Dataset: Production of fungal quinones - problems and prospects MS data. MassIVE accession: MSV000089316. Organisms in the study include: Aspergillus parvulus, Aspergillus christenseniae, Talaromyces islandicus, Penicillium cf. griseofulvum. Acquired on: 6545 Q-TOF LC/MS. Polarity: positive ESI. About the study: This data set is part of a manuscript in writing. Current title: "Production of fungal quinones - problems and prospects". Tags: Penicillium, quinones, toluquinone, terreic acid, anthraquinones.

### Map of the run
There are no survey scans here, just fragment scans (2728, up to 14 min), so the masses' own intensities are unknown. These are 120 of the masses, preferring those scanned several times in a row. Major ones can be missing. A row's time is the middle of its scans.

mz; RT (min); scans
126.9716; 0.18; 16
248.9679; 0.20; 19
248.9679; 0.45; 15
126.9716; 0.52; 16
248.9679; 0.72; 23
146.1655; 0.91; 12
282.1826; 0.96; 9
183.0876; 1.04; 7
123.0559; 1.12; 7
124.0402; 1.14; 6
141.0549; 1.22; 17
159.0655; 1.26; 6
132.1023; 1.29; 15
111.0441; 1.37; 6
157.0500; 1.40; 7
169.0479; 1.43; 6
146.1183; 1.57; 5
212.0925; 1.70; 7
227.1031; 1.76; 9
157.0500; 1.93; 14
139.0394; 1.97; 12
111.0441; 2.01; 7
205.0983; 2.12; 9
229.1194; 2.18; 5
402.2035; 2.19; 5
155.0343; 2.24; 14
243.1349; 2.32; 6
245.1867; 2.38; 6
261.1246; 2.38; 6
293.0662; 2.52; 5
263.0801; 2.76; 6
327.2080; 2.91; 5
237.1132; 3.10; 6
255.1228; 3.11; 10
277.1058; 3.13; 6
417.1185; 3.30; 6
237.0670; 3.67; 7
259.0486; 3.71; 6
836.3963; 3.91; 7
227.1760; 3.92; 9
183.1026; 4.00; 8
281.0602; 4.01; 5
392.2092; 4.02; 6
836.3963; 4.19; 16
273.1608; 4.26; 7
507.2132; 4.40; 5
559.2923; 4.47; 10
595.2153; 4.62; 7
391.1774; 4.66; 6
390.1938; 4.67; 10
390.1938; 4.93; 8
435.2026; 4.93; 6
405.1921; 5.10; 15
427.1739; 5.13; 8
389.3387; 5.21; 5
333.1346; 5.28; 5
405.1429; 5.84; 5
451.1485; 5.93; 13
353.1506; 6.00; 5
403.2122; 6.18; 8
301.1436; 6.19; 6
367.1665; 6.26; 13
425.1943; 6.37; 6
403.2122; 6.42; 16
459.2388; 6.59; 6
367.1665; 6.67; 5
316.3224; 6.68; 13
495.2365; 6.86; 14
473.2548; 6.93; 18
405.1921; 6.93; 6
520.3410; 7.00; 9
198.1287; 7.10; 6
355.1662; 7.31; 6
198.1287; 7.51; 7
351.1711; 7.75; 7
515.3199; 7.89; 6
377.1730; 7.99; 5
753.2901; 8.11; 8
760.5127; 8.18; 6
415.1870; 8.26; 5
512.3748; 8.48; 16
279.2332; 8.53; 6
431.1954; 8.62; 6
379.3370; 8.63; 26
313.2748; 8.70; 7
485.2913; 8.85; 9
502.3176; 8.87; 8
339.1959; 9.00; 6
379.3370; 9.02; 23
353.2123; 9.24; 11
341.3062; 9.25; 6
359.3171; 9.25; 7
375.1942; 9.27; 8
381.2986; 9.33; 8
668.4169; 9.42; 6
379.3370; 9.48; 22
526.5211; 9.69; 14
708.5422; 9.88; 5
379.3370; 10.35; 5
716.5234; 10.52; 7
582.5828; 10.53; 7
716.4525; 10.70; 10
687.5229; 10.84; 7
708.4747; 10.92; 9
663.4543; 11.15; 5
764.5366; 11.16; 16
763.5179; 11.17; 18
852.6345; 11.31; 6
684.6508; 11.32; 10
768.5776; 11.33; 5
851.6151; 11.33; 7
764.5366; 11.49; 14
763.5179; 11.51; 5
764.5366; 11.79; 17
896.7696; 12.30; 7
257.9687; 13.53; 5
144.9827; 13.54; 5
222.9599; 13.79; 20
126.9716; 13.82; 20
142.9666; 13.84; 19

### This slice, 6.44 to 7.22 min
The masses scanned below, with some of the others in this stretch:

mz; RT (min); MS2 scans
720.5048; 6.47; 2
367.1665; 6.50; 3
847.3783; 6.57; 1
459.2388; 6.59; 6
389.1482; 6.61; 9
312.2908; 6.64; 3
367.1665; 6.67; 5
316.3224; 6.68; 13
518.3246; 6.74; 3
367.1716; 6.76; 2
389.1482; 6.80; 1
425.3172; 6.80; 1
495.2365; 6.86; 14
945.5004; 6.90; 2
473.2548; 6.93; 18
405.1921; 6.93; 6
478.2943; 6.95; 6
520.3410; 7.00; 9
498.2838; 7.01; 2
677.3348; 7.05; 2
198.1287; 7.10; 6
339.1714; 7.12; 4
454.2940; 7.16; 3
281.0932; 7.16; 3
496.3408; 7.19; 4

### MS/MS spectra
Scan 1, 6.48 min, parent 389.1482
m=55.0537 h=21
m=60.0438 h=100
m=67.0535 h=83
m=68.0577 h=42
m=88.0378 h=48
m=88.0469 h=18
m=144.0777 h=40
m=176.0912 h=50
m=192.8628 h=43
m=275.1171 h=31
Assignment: Ion C21H22N2NaO4+, likely [M+Na]+ of C21H22N2O4; structure open. This ion alone may not settle the call. Estimated probability 0.86.
Peak formulas, by exact mass: 55.0537 C4H7+; 60.0438 C2H6NO+; 67.0535 C5H7+; 88.0378 C3H6NO2+; 144.0777 C8H11NNa+; 176.0912 C7H14NO4+; 275.1171 C18H15N2O+

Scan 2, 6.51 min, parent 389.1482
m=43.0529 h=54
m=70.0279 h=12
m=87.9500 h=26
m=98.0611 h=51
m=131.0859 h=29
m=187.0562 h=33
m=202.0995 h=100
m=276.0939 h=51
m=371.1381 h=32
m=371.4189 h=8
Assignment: Ion C21H22N2NaO4+, likely [M+Na]+ of C21H22N2O4; structure open. This ion alone may not settle the call. Estimated probability 0.72.
Peak formulas, by exact mass: 43.0529 C3H7+; 70.0279 C3H4NO+; 131.0859 C10H11+; 202.0995 C13H14O2+•

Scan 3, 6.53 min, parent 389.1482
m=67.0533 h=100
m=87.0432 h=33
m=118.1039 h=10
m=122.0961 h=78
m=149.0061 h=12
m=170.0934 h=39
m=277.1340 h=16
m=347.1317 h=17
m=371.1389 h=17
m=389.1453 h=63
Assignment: Ion C21H22N2NaO4+, likely [M+Na]+ of C21H22N2O4; structure open. This ion alone may not settle the call. Estimated probability 0.71.
Peak formulas, by exact mass: 67.0533 C5H7+; 87.0432 C4H7O2+; 122.0961 C8H12N+; 170.0934 C10H13NNa+; 277.1340 C18H17N2O+; 389.1453 C21H22N2NaO4+ (precursor)

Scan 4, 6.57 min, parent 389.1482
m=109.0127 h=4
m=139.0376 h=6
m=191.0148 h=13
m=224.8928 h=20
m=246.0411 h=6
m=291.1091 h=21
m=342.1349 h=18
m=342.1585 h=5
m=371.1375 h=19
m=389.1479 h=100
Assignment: Ion C21H22N2NaO4+, likely [M+Na]+ of C21H22N2O4; structure open. This ion alone may not settle the call. Estimated probability 0.88.
Peak formulas, by exact mass: 139.0376 C7H7O3+; 291.1091 C16H16N2NaO2+ (loss of C5H6O2); 342.1349 C20H19N2NaO2+•; 371.1375 C21H20N2NaO3+ (loss of H2O); 389.1479 C21H22N2NaO4+ (precursor)

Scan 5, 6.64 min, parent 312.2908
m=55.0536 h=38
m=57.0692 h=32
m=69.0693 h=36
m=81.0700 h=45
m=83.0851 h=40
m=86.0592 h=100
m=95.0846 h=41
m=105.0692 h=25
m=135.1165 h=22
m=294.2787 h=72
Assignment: A weak lead: SPB 19:2;O2, C19H37NO2, [M+H]+. Estimated probability 0.86.
Peak formulas, by exact mass: 55.0536 C4H7+; 57.0692 C4H9+; 69.0693 C5H9+; 81.0700 C6H9+; 83.0851 C6H11+; 86.0592 C4H8NO+; 95.0846 C7H11+; 105.0692 C8H9+; 135.1165 C10H15+; 294.2787 C19H36NO+ (loss of H2O)

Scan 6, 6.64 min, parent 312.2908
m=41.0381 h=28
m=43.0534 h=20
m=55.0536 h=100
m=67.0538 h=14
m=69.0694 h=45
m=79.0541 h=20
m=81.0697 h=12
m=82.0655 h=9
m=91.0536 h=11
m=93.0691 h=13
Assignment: Level 3: related to SPB 18:1;O2, with +C (+12.0000 Da). Likely C19H37NO2, observed as [M+H]+. The formula is firmer than the structure.
Peak formulas, by exact mass: 41.0381 C3H5+; 43.0534 C3H7+; 55.0536 C4H7+; 67.0538 C5H7+; 69.0694 C5H9+; 79.0541 C6H7+; 81.0697 C6H9+; 82.0655 C5H8N+; 91.0536 C7H7+; 93.0691 C7H9+

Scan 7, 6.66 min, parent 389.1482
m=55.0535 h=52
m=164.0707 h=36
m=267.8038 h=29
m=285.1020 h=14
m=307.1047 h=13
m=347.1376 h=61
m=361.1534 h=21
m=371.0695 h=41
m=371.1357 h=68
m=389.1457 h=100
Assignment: Tentative composition C21H22N2NaO4+. This ion alone may not settle the call. Estimated probability 0.75.
Peak formulas, by exact mass: 55.0535 C4H7+; 164.0707 C9H10NO2+; 285.1020 C19H13N2O+; 361.1534 C20H22N2NaO3+ (loss of CO); 371.1357 C21H20N2NaO3+ (loss of H2O); 389.1457 C21H22N2NaO4+ (precursor)

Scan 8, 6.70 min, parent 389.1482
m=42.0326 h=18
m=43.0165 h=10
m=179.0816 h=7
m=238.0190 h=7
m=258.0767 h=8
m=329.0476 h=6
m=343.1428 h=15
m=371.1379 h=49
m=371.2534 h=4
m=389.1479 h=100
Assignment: Ion C21H22N2NaO4+, likely [M+Na]+ of C21H22N2O4; structure open. This ion alone may not settle the call. Estimated probability 0.81.
Peak formulas, by exact mass: 42.0326 C2H4N+; 43.0165 C2H3O+; 258.0767 C14H12NO4+; 343.1428 C20H20N2NaO2+ (loss of CH2O2); 371.1379 C21H20N2NaO3+ (loss of H2O); 389.1479 C21H22N2NaO4+ (precursor)

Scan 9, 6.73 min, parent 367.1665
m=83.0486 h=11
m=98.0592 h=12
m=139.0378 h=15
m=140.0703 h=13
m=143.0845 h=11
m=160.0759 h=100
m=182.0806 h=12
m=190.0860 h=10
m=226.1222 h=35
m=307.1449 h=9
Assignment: Ion C21H23N2O4+, likely [M+H]+ of C21H22N2O4; structure open. Estimated probability 0.85.
Possible structures for C21H22N2O4 [M+H]+ (probability): Speradine a, CC(=O)C1=C(O)C2C3C4C(=O)N(C)c5cccc(c54)CC3C(C)(C)N2C1=O, p=0.11; something else, p=0.89
Peak formulas, by exact mass: 83.0486 C5H7O+; 98.0592 C5H8NO+; 139.0378 C7H7O3+; 140.0703 C7H10NO2+; 143.0845 C11H11+; 160.0759 C10H10NO+; 182.0806 C9H12NO3+; 190.0860 C11H12NO2+; 226.1222 C15H16NO+; 307.1449 C19H19N2O2+ (loss of C2H4O2)

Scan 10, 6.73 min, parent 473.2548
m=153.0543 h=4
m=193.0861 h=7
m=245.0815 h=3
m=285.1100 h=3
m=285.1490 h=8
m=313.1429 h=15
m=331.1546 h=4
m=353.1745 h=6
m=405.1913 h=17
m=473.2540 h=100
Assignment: Ion C27H37O7+, likely [M+H]+ of C27H36O7; structure open. Estimated probability 0.77.
Possible structures for C27H36O7 [M+H]+ (probability): Avertoxin D, CCC1OC2OC(C=CC=CC=Cc3oc(=O)c4c(c3C)OC(C)C4(C)C)C(O)C2(C)C1(C)O, p=0.39; Avertoxin A, CCC1OC2OC(C=CC=CC=Cc3oc(=O)cc(OCC=C(C)C)c3C)C(O)C2(C)C1(C)O, p=0.05; something else, p=0.56
Peak formulas, by exact mass: 153.0543 C8H9O3+; 193.0861 C11H13O3+; 245.0815 C14H13O4+; 285.1100 C17H17O4+; 285.1490 C18H21O3+; 313.1429 C19H21O4+; 331.1546 C19H23O5+; 353.1745 C22H25O4+; 405.1913 C22H29O7+ (loss of C5H8); 473.2540 C27H37O7+ (precursor)

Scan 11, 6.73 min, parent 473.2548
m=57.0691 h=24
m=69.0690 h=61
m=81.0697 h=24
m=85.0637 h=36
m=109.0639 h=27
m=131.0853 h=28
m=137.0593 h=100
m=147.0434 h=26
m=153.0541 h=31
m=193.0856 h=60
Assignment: Ion C27H37O7+, likely [M+H]+ of C27H36O7; structure open. Estimated probability 0.82.
Peak formulas, by exact mass: 57.0691 C4H9+; 69.0690 C5H9+; 81.0697 C6H9+; 85.0637 C5H9O+; 109.0639 C7H9O+; 131.0853 C10H11+; 137.0593 C8H9O2+; 147.0434 C9H7O2+; 153.0541 C8H9O3+; 193.0856 C11H13O3+

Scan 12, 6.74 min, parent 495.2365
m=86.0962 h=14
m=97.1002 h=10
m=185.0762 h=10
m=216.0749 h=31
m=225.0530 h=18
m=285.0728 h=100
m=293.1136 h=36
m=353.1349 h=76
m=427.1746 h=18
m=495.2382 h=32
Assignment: Comes out with scan 10, and the two masses fit one molecule, C27H36O7, as [M+H]+ there and [M+Na]+ here. Going by this scan only: Low-mass fragments fit 97.1002 C7H13+, 86.0962 C5H12N+.

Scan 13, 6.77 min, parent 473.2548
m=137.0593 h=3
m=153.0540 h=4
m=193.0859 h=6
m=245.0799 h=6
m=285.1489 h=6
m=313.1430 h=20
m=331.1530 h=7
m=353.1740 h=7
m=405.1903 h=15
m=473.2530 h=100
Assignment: Ion C27H37O7+, likely [M+H]+ of C27H36O7; structure open. Estimated probability 0.78.
Possible structures for C27H36O7 [M+H]+ (probability): Avertoxin D, CCC1OC2OC(C=CC=CC=Cc3oc(=O)c4c(c3C)OC(C)C4(C)C)C(O)C2(C)C1(C)O, p=0.39; Avertoxin A, CCC1OC2OC(C=CC=CC=Cc3oc(=O)cc(OCC=C(C)C)c3C)C(O)C2(C)C1(C)O, p=0.05; something else, p=0.56
Peak formulas, by exact mass: 137.0593 C8H9O2+; 153.0540 C8H9O3+; 193.0859 C11H13O3+; 245.0799 C14H13O4+; 285.1489 C18H21O3+; 313.1430 C19H21O4+; 331.1530 C19H23O5+; 353.1740 C22H25O4+; 405.1903 C22H29O7+ (loss of C5H8); 473.2530 C27H37O7+ (precursor)

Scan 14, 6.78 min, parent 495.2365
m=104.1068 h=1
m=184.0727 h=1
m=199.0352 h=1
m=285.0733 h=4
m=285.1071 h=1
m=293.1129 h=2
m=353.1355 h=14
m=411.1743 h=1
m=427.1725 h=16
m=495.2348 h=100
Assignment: Comes out with scan 10, and together they fit one molecule, C27H36O7, as [M+H]+ there and [M+Na]+ here. So this ion is probably C27H36NaO7+.
Possible structures for C27H36O7 [M+Na]+ (probability): Avertoxin A, CCC1OC2OC(C=CC=CC=Cc3oc(=O)cc(OCC=C(C)C)c3C)C(O)C2(C)C1(C)O, p=0.45; Avertoxin D, CCC1OC2OC(C=CC=CC=Cc3oc(=O)c4c(c3C)OC(C)C4(C)C)C(O)C2(C)C1(C)O, p=0.08; 9-Methoxystrobilurin K, C=CC(C)(C)OC1COc2ccc(C=CC(OC)=C(C)C(=COC)C(=O)OC)cc2OC1(C)C, p=0.07; C=CC(C)(C)Oc1ccc(C=CC(OC)=C(C)C(=COC)C(=O)OC)cc1OCC1OC1(C)C, p=0.05; something else, p=0.35
Peak formulas, by exact mass: 199.0352 C10H8NaO3+; 293.1129 C17H18NaO3+; 495.2348 C27H36NaO7+ (precursor)

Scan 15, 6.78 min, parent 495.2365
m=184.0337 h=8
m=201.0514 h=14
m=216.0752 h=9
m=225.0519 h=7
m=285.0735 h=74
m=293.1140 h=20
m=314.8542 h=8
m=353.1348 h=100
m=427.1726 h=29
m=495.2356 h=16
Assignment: Appears at about the same time as scan 10, and together they fit one molecule, C27H36O7, as [M+H]+ there and [M+Na]+ here. That would make the ion C27H36NaO7+.
Possible structures for C27H36O7 [M+Na]+ (probability): Avertoxin A, CCC1OC2OC(C=CC=CC=Cc3oc(=O)cc(OCC=C(C)C)c3C)C(O)C2(C)C1(C)O, p=0.32; C=CC(C)(C)Oc1ccc(C=CC(OC)=C(C)C(=COC)C(=O)OC)cc1OCC1OC1(C)C, p=0.07; 9-Methoxystrobilurin K, C=CC(C)(C)OC1COc2ccc(C=CC(OC)=C(C)C(=COC)C(=O)OC)cc2OC1(C)C, p=0.04; 9-methoxystrobilurin G, COC=C(C(=O)OC)C(C)=C(C=Cc1ccc2c(c1)OC(C)(C)C(OCC=C(C)C)CO2)OC, p=0.04; 9-methoxystrobilurin L, C=CC(C)(C)OC(C)(C)C1COc2ccc(C=CC(OC)=C(C)C(=COC)C(=O)OC)cc2O1, p=0.04; something else, p=0.49
Peak formulas, by exact mass: 201.0514 C10H10NaO3+; 225.0519 C12H10NaO3+; 495.2356 C27H36NaO7+ (precursor)

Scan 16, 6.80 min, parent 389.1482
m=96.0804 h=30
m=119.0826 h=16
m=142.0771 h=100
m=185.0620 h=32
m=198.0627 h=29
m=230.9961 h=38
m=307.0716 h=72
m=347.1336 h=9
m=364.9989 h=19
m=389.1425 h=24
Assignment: Ion C21H22N2NaO4+, likely [M+Na]+ of C21H22N2O4; structure open. This ion alone may not settle the call. Estimated probability 0.74.
Peak formulas, by exact mass: 96.0804 C6H10N+; 142.0771 C11H10+•; 198.0627 C8H10N2O4+•; 347.1336 C19H20N2NaO3+ (loss of C2H2O); 389.1425 C21H22N2NaO4+ (precursor)

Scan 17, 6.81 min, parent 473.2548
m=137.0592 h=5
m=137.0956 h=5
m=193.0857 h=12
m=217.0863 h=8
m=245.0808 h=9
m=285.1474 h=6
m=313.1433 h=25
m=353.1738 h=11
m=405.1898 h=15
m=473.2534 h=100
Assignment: Ion C27H37O7+, likely [M+H]+ of C27H36O7; structure open. Estimated probability 0.78.
Possible structures for C27H36O7 [M+H]+ (probability): Avertoxin D, CCC1OC2OC(C=CC=CC=Cc3oc(=O)c4c(c3C)OC(C)C4(C)C)C(O)C2(C)C1(C)O, p=0.39; Avertoxin A, CCC1OC2OC(C=CC=CC=Cc3oc(=O)cc(OCC=C(C)C)c3C)C(O)C2(C)C1(C)O, p=0.05; something else, p=0.56
Peak formulas, by exact mass: 137.0592 C8H9O2+; 137.0956 C9H13O+; 193.0857 C11H13O3+; 217.0863 C13H13O3+; 245.0808 C14H13O4+; 285.1474 C18H21O3+; 313.1433 C19H21O4+; 353.1738 C22H25O4+; 405.1898 C22H29O7+ (loss of C5H8); 473.2534 C27H37O7+ (precursor)

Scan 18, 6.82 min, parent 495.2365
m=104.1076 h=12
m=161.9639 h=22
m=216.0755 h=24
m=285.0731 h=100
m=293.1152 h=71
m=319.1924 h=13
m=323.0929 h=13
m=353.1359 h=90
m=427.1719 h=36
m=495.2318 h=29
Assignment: Comes out with scan 10, and together they fit one molecule, C27H36O7, as [M+H]+ there and [M+Na]+ here. The ion is then C27H36NaO7+.
Possible structures for C27H36O7 [M+Na]+ (probability): Avertoxin A, CCC1OC2OC(C=CC=CC=Cc3oc(=O)cc(OCC=C(C)C)c3C)C(O)C2(C)C1(C)O, p=0.32; C=CC(C)(C)Oc1ccc(C=CC(OC)=C(C)C(=COC)C(=O)OC)cc1OCC1OC1(C)C, p=0.07; 9-Methoxystrobilurin K, C=CC(C)(C)OC1COc2ccc(C=CC(OC)=C(C)C(=COC)C(=O)OC)cc2OC1(C)C, p=0.04; 9-methoxystrobilurin G, COC=C(C(=O)OC)C(C)=C(C=Cc1ccc2c(c1)OC(C)(C)C(OCC=C(C)C)CO2)OC, p=0.04; 9-methoxystrobilurin L, C=CC(C)(C)OC(C)(C)C1COc2ccc(C=CC(OC)=C(C)C(=COC)C(=O)OC)cc2O1, p=0.04; something else, p=0.49
Peak formulas, by exact mass: 216.0755 C11H13NaO3+•; 427.1719 C22H28NaO7+ (loss of C5H8); 495.2318 C27H36NaO7+ (precursor)

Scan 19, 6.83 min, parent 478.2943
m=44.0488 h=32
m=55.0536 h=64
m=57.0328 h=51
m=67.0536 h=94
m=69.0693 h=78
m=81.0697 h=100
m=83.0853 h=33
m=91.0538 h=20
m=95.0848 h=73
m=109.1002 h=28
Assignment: Ion C23H45NO7P+, likely [M+H]+ of C23H44NO7P; structure open. Estimated probability 0.89. Class: Glycerophospholipids.
Peak formulas, by exact mass: 44.0488 C2H6N+; 55.0536 C4H7+; 57.0328 C3H5O+; 67.0536 C5H7+; 69.0693 C5H9+; 81.0697 C6H9+; 83.0853 C6H11+; 91.0538 C7H7+; 95.0848 C7H11+; 109.1002 C8H13+

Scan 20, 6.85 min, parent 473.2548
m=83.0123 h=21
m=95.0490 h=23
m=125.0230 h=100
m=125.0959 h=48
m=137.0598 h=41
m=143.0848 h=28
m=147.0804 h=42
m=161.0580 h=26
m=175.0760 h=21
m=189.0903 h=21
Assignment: [M+H]+ of C27H36O7; a weak lead is Avertoxin A, CCC1OC2OC(C=CC=CC=Cc3oc(=O)cc(OCC=C(C)C)c3C)C(O)C2(C)C1(C)O or something close to it. Estimated probability 0.51.
Possible structures for C27H36O7 [M+H]+ (probability): Avertoxin A, CCC1OC2OC(C=CC=CC=Cc3oc(=O)cc(OCC=C(C)C)c3C)C(O)C2(C)C1(C)O, p=0.33; something else, p=0.67
Peak formulas, by exact mass: 83.0123 C4H3O2+; 95.0490 C6H7O+; 125.0230 C6H5O3+; 125.0959 C8H13O+; 137.0598 C8H9O2+; 143.0848 C11H11+; 147.0804 C10H11O+; 161.0580 C10H9O2+; 175.0760 C11H11O2+; 189.0903 C12H13O2+

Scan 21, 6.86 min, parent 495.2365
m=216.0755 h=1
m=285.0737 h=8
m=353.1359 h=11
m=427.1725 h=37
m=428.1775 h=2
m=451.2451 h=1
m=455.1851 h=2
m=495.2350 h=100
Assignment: Elutes with scan 20, and together they fit one molecule, C27H36O7, as [M+H]+ there and [M+Na]+ here. The ion is then C27H36NaO7+.

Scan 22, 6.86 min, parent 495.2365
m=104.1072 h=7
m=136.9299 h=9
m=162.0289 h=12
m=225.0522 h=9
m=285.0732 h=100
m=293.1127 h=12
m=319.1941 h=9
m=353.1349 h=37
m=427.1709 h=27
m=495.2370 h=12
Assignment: Elutes with scan 20, and the two masses fit one molecule, C27H36O7, as [M+H]+ there and [M+Na]+ here. That would make the ion C27H36NaO7+.
Possible structures for C27H36O7 [M+Na]+ (probability): Avertoxin A, CCC1OC2OC(C=CC=CC=Cc3oc(=O)cc(OCC=C(C)C)c3C)C(O)C2(C)C1(C)O, p=0.50; C=CC(C)(C)Oc1ccc(C=CC(OC)=C(C)C(=COC)C(=O)OC)cc1OCC1OC1(C)C, p=0.06; something else, p=0.44
Peak formulas, by exact mass: 162.0289 C7H7NaO3+•; 293.1127 C17H18NaO3+; 427.1709 C22H28NaO7+ (loss of C5H8); 495.2370 C27H36NaO7+ (precursor)

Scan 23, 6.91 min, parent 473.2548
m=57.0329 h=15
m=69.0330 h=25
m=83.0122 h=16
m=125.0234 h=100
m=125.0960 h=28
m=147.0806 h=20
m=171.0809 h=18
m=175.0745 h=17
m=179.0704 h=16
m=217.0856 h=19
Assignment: [M+H]+ of C27H36O7; a weak lead is Avertoxin A, CCC1OC2OC(C=CC=CC=Cc3oc(=O)cc(OCC=C(C)C)c3C)C(O)C2(C)C1(C)O or something close to it. Estimated probability 0.51.
Possible structures for C27H36O7 [M+H]+ (probability): Avertoxin A, CCC1OC2OC(C=CC=CC=Cc3oc(=O)cc(OCC=C(C)C)c3C)C(O)C2(C)C1(C)O, p=0.33; something else, p=0.67
Peak formulas, by exact mass: 57.0329 C3H5O+; 69.0330 C4H5O+; 83.0122 C4H3O2+; 125.0234 C6H5O3+; 125.0960 C8H13O+; 147.0806 C10H11O+; 171.0809 C12H11O+; 175.0745 C11H11O2+; 179.0704 C10H11O3+; 217.0856 C13H13O3+

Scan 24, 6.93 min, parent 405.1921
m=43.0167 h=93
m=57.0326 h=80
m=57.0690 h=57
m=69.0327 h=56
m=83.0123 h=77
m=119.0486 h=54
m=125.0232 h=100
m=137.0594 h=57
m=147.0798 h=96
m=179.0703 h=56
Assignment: Ion formula C22H29O7+; adduct and structure open. Possibly formed in the source. Estimated probability 0.99.
Peak formulas, by exact mass: 43.0167 C2H3O+; 57.0326 C3H5O+; 57.0690 C4H9+; 69.0327 C4H5O+; 83.0123 C4H3O2+; 119.0486 C8H7O+; 125.0232 C6H5O3+; 137.0594 C8H9O2+; 147.0798 C10H11O+; 179.0703 C10H11O3+

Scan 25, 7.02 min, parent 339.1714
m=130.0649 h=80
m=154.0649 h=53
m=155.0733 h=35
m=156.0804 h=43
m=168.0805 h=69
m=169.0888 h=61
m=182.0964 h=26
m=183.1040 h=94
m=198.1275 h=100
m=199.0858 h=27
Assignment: Ion C20H23N2O3+, likely [M+H]+ of C20H22N2O3; structure open. Estimated probability 0.99.
Peak formulas, by exact mass: 130.0649 C9H8N+; 154.0649 C11H8N+; 155.0733 C11H9N+•; 156.0804 C11H10N+; 168.0805 C12H10N+; 169.0888 C12H11N+•; 182.0964 C13H12N+; 183.1040 C13H13N+•; 198.1275 C14H16N+; 199.0858 C12H11N2O+

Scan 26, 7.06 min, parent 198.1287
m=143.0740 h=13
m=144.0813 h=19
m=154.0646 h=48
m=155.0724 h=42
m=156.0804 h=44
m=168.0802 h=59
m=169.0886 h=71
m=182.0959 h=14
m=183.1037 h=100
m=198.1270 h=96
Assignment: Ion formula C14H16N+; adduct and structure open. Estimated probability 0.99.
Peak formulas, by exact mass: 144.0813 C10H10N+ (loss of C4H6); 154.0646 C11H8N+ (loss of C3H8); 155.0724 C11H9N+•; 156.0804 C11H10N+ (loss of C3H6); 168.0802 C12H10N+ (loss of C2H6); 169.0886 C12H11N+•; 182.0959 C13H12N+ (loss of CH4); 183.1037 C13H13N+•; 198.1270 C14H16N+ (precursor)

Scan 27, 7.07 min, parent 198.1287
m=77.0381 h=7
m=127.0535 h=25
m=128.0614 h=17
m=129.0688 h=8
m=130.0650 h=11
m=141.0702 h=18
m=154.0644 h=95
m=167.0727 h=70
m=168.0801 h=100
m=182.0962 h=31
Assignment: Ion formula C14H16N+; adduct and structure open. Estimated probability 0.94.
Peak formulas, by exact mass: 77.0381 C6H5+; 127.0535 C10H7+ (loss of C4H9N); 128.0614 C10H8+•; 129.0688 C10H9+ (loss of C4H7N); 130.0650 C9H8N+ (loss of C5H8); 141.0702 C11H9+ (loss of C3H7N); 154.0644 C11H8N+ (loss of C3H8); 168.0801 C12H10N+ (loss of C2H6); 182.0962 C13H12N+ (loss of CH4)

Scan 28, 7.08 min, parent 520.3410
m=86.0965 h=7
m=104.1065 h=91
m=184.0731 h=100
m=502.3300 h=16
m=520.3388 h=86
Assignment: Level 3: LPC 18:2 | C26H50NO7P | [M+H]+. Double-bond position and branching are not determined.
Peak formulas, by exact mass: 86.0965 C5H12N+; 104.1065 C5H14NO+; 184.0731 C5H15NO4P+; 502.3300 C26H49NO6P+ (loss of H2O); 520.3388 C26H51NO7P+ (precursor)

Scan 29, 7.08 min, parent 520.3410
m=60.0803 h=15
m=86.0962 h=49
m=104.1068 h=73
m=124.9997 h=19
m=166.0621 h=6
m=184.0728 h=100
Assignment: lysophosphatidylcholine; LPC 18:2; C26H50NO7P; [M+H]+.
Peak formulas, by exact mass: 60.0803 C3H10N+; 86.0962 C5H12N+; 104.1068 C5H14NO+; 124.9997 C2H6O4P+; 166.0621 C5H13NO3P+; 184.0728 C5H15NO4P+

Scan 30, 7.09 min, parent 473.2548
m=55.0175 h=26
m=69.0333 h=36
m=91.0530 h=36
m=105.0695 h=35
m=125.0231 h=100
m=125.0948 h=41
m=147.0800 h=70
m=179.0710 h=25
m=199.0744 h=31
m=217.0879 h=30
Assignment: Ion formula C27H37O7+; adduct and structure open. Estimated probability 0.92.
Peak formulas, by exact mass: 55.0175 C3H3O+; 69.0333 C4H5O+; 91.0530 C7H7+; 105.0695 C8H9+; 125.0231 C6H5O3+; 125.0948 C8H13O+; 147.0800 C10H11O+; 199.0744 C13H11O2+

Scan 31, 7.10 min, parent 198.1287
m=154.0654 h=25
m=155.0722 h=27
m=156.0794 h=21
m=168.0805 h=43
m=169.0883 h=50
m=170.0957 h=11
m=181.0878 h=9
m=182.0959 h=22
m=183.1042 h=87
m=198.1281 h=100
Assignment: Ion formula C14H16N+; adduct and structure open. Estimated probability 0.99.
Peak formulas, by exact mass: 154.0654 C11H8N+ (loss of C3H8); 155.0722 C11H9N+•; 156.0794 C11H10N+ (loss of C3H6); 168.0805 C12H10N+ (loss of C2H6); 169.0883 C12H11N+•; 170.0957 C12H12N+ (loss of C2H4); 182.0959 C13H12N+ (loss of CH4); 183.1042 C13H13N+•; 198.1281 C14H16N+ (precursor)

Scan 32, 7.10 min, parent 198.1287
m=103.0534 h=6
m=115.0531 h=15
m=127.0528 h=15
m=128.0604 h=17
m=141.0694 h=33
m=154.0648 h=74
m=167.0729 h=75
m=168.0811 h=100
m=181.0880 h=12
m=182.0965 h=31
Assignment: Ion formula C14H16N+; adduct and structure open. Estimated probability 0.94.
Peak formulas, by exact mass: 103.0534 C8H7+ (loss of C6H9N); 115.0531 C9H7+ (loss of C5H9N); 127.0528 C10H7+ (loss of C4H9N); 128.0604 C10H8+•; 141.0694 C11H9+ (loss of C3H7N); 154.0648 C11H8N+ (loss of C3H8); 168.0811 C12H10N+ (loss of C2H6); 182.0965 C13H12N+ (loss of CH4)

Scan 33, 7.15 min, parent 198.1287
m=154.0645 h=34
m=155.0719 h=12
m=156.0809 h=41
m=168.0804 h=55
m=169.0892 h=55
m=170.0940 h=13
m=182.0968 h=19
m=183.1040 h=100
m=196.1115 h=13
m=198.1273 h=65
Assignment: Ion formula C14H16N+; adduct and structure open. Estimated probability 0.99.
Peak formulas, by exact mass: 154.0645 C11H8N+ (loss of C3H8); 155.0719 C11H9N+•; 156.0809 C11H10N+ (loss of C3H6); 168.0804 C12H10N+ (loss of C2H6); 169.0892 C12H11N+•; 182.0968 C13H12N+ (loss of CH4); 183.1040 C13H13N+•; 198.1273 C14H16N+ (precursor)

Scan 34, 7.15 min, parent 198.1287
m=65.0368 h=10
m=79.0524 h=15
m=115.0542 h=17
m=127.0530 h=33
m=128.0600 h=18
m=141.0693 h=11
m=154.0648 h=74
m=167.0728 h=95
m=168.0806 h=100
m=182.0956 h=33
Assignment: Ion formula C14H16N+; adduct and structure open. Estimated probability 0.94.
Peak formulas, by exact mass: 115.0542 C9H7+ (loss of C5H9N); 127.0530 C10H7+ (loss of C4H9N); 141.0693 C11H9+ (loss of C3H7N); 154.0648 C11H8N+ (loss of C3H8); 168.0806 C12H10N+ (loss of C2H6); 182.0956 C13H12N+ (loss of CH4)

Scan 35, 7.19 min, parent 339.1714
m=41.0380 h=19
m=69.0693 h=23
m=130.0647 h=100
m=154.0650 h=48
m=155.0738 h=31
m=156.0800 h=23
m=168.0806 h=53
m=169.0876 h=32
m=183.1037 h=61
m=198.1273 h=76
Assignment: Ion C20H23N2O3+, likely [M+H]+ of C20H22N2O3; structure open. Estimated probability 0.98.
Peak formulas, by exact mass: 41.0380 C3H5+; 69.0693 C5H9+; 130.0647 C9H8N+; 154.0650 C11H8N+; 156.0800 C11H10N+; 168.0806 C12H10N+; 169.0876 C12H11N+•; 183.1037 C13H13N+•; 198.1273 C14H16N+

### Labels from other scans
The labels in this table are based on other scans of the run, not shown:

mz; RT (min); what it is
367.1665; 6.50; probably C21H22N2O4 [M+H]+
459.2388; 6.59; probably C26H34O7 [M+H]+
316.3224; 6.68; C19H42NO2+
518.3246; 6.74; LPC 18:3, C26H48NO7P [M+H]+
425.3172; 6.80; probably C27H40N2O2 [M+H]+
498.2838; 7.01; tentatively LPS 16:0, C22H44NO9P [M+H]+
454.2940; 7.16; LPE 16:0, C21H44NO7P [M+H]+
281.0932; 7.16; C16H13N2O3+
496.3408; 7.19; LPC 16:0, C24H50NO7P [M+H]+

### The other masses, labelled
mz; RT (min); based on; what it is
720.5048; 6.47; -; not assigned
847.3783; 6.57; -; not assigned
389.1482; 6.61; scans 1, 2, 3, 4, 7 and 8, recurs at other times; probably C21H22N2O4 [M+Na]+ (perhaps background, or a peak's tail)
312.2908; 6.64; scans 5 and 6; tentatively SPB 19:2;O2, C19H37NO2 [M+H]+
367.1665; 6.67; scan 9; probably C21H22N2O4 [M+H]+
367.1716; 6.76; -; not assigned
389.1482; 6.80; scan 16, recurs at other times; probably C21H22N2O4 [M+Na]+ (perhaps background, or a peak's tail)
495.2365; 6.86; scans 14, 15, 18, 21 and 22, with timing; probably [M+Na]+ of the molecule that gives 473.2548 (tentatively Avertoxin A or an isomer)
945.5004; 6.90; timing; probably [2M+H]+ of the molecule that gives 473.2548 (tentatively Avertoxin A or an isomer)
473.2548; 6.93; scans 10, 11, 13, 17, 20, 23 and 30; tentatively Avertoxin A or an isomer, C27H36O7 [M+H]+
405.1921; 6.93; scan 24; C22H29O7+
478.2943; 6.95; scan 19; probably C23H44NO7P [M+H]+
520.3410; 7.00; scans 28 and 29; LPC 18:2, C26H50NO7P [M+H]+
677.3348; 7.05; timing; probably [2M+H]+ of the molecule that gives 339.1714 (C20H22N2O3)
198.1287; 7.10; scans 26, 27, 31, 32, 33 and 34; C14H16N+
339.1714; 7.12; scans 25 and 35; probably C20H22N2O3 [M+H]+

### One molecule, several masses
- At 6.93 min, 3 masses probably come from one molecule, tentatively Avertoxin A or an isomer (C27H36O7): 473.2548 [M+H]+, 495.2365 [M+Na]+ and 945.5004 [2M+H]+.
- At 7.12 min, 2 masses probably come from one molecule, C20H22N2O3: 339.1714 [M+H]+ and 677.3348 [2M+H]+.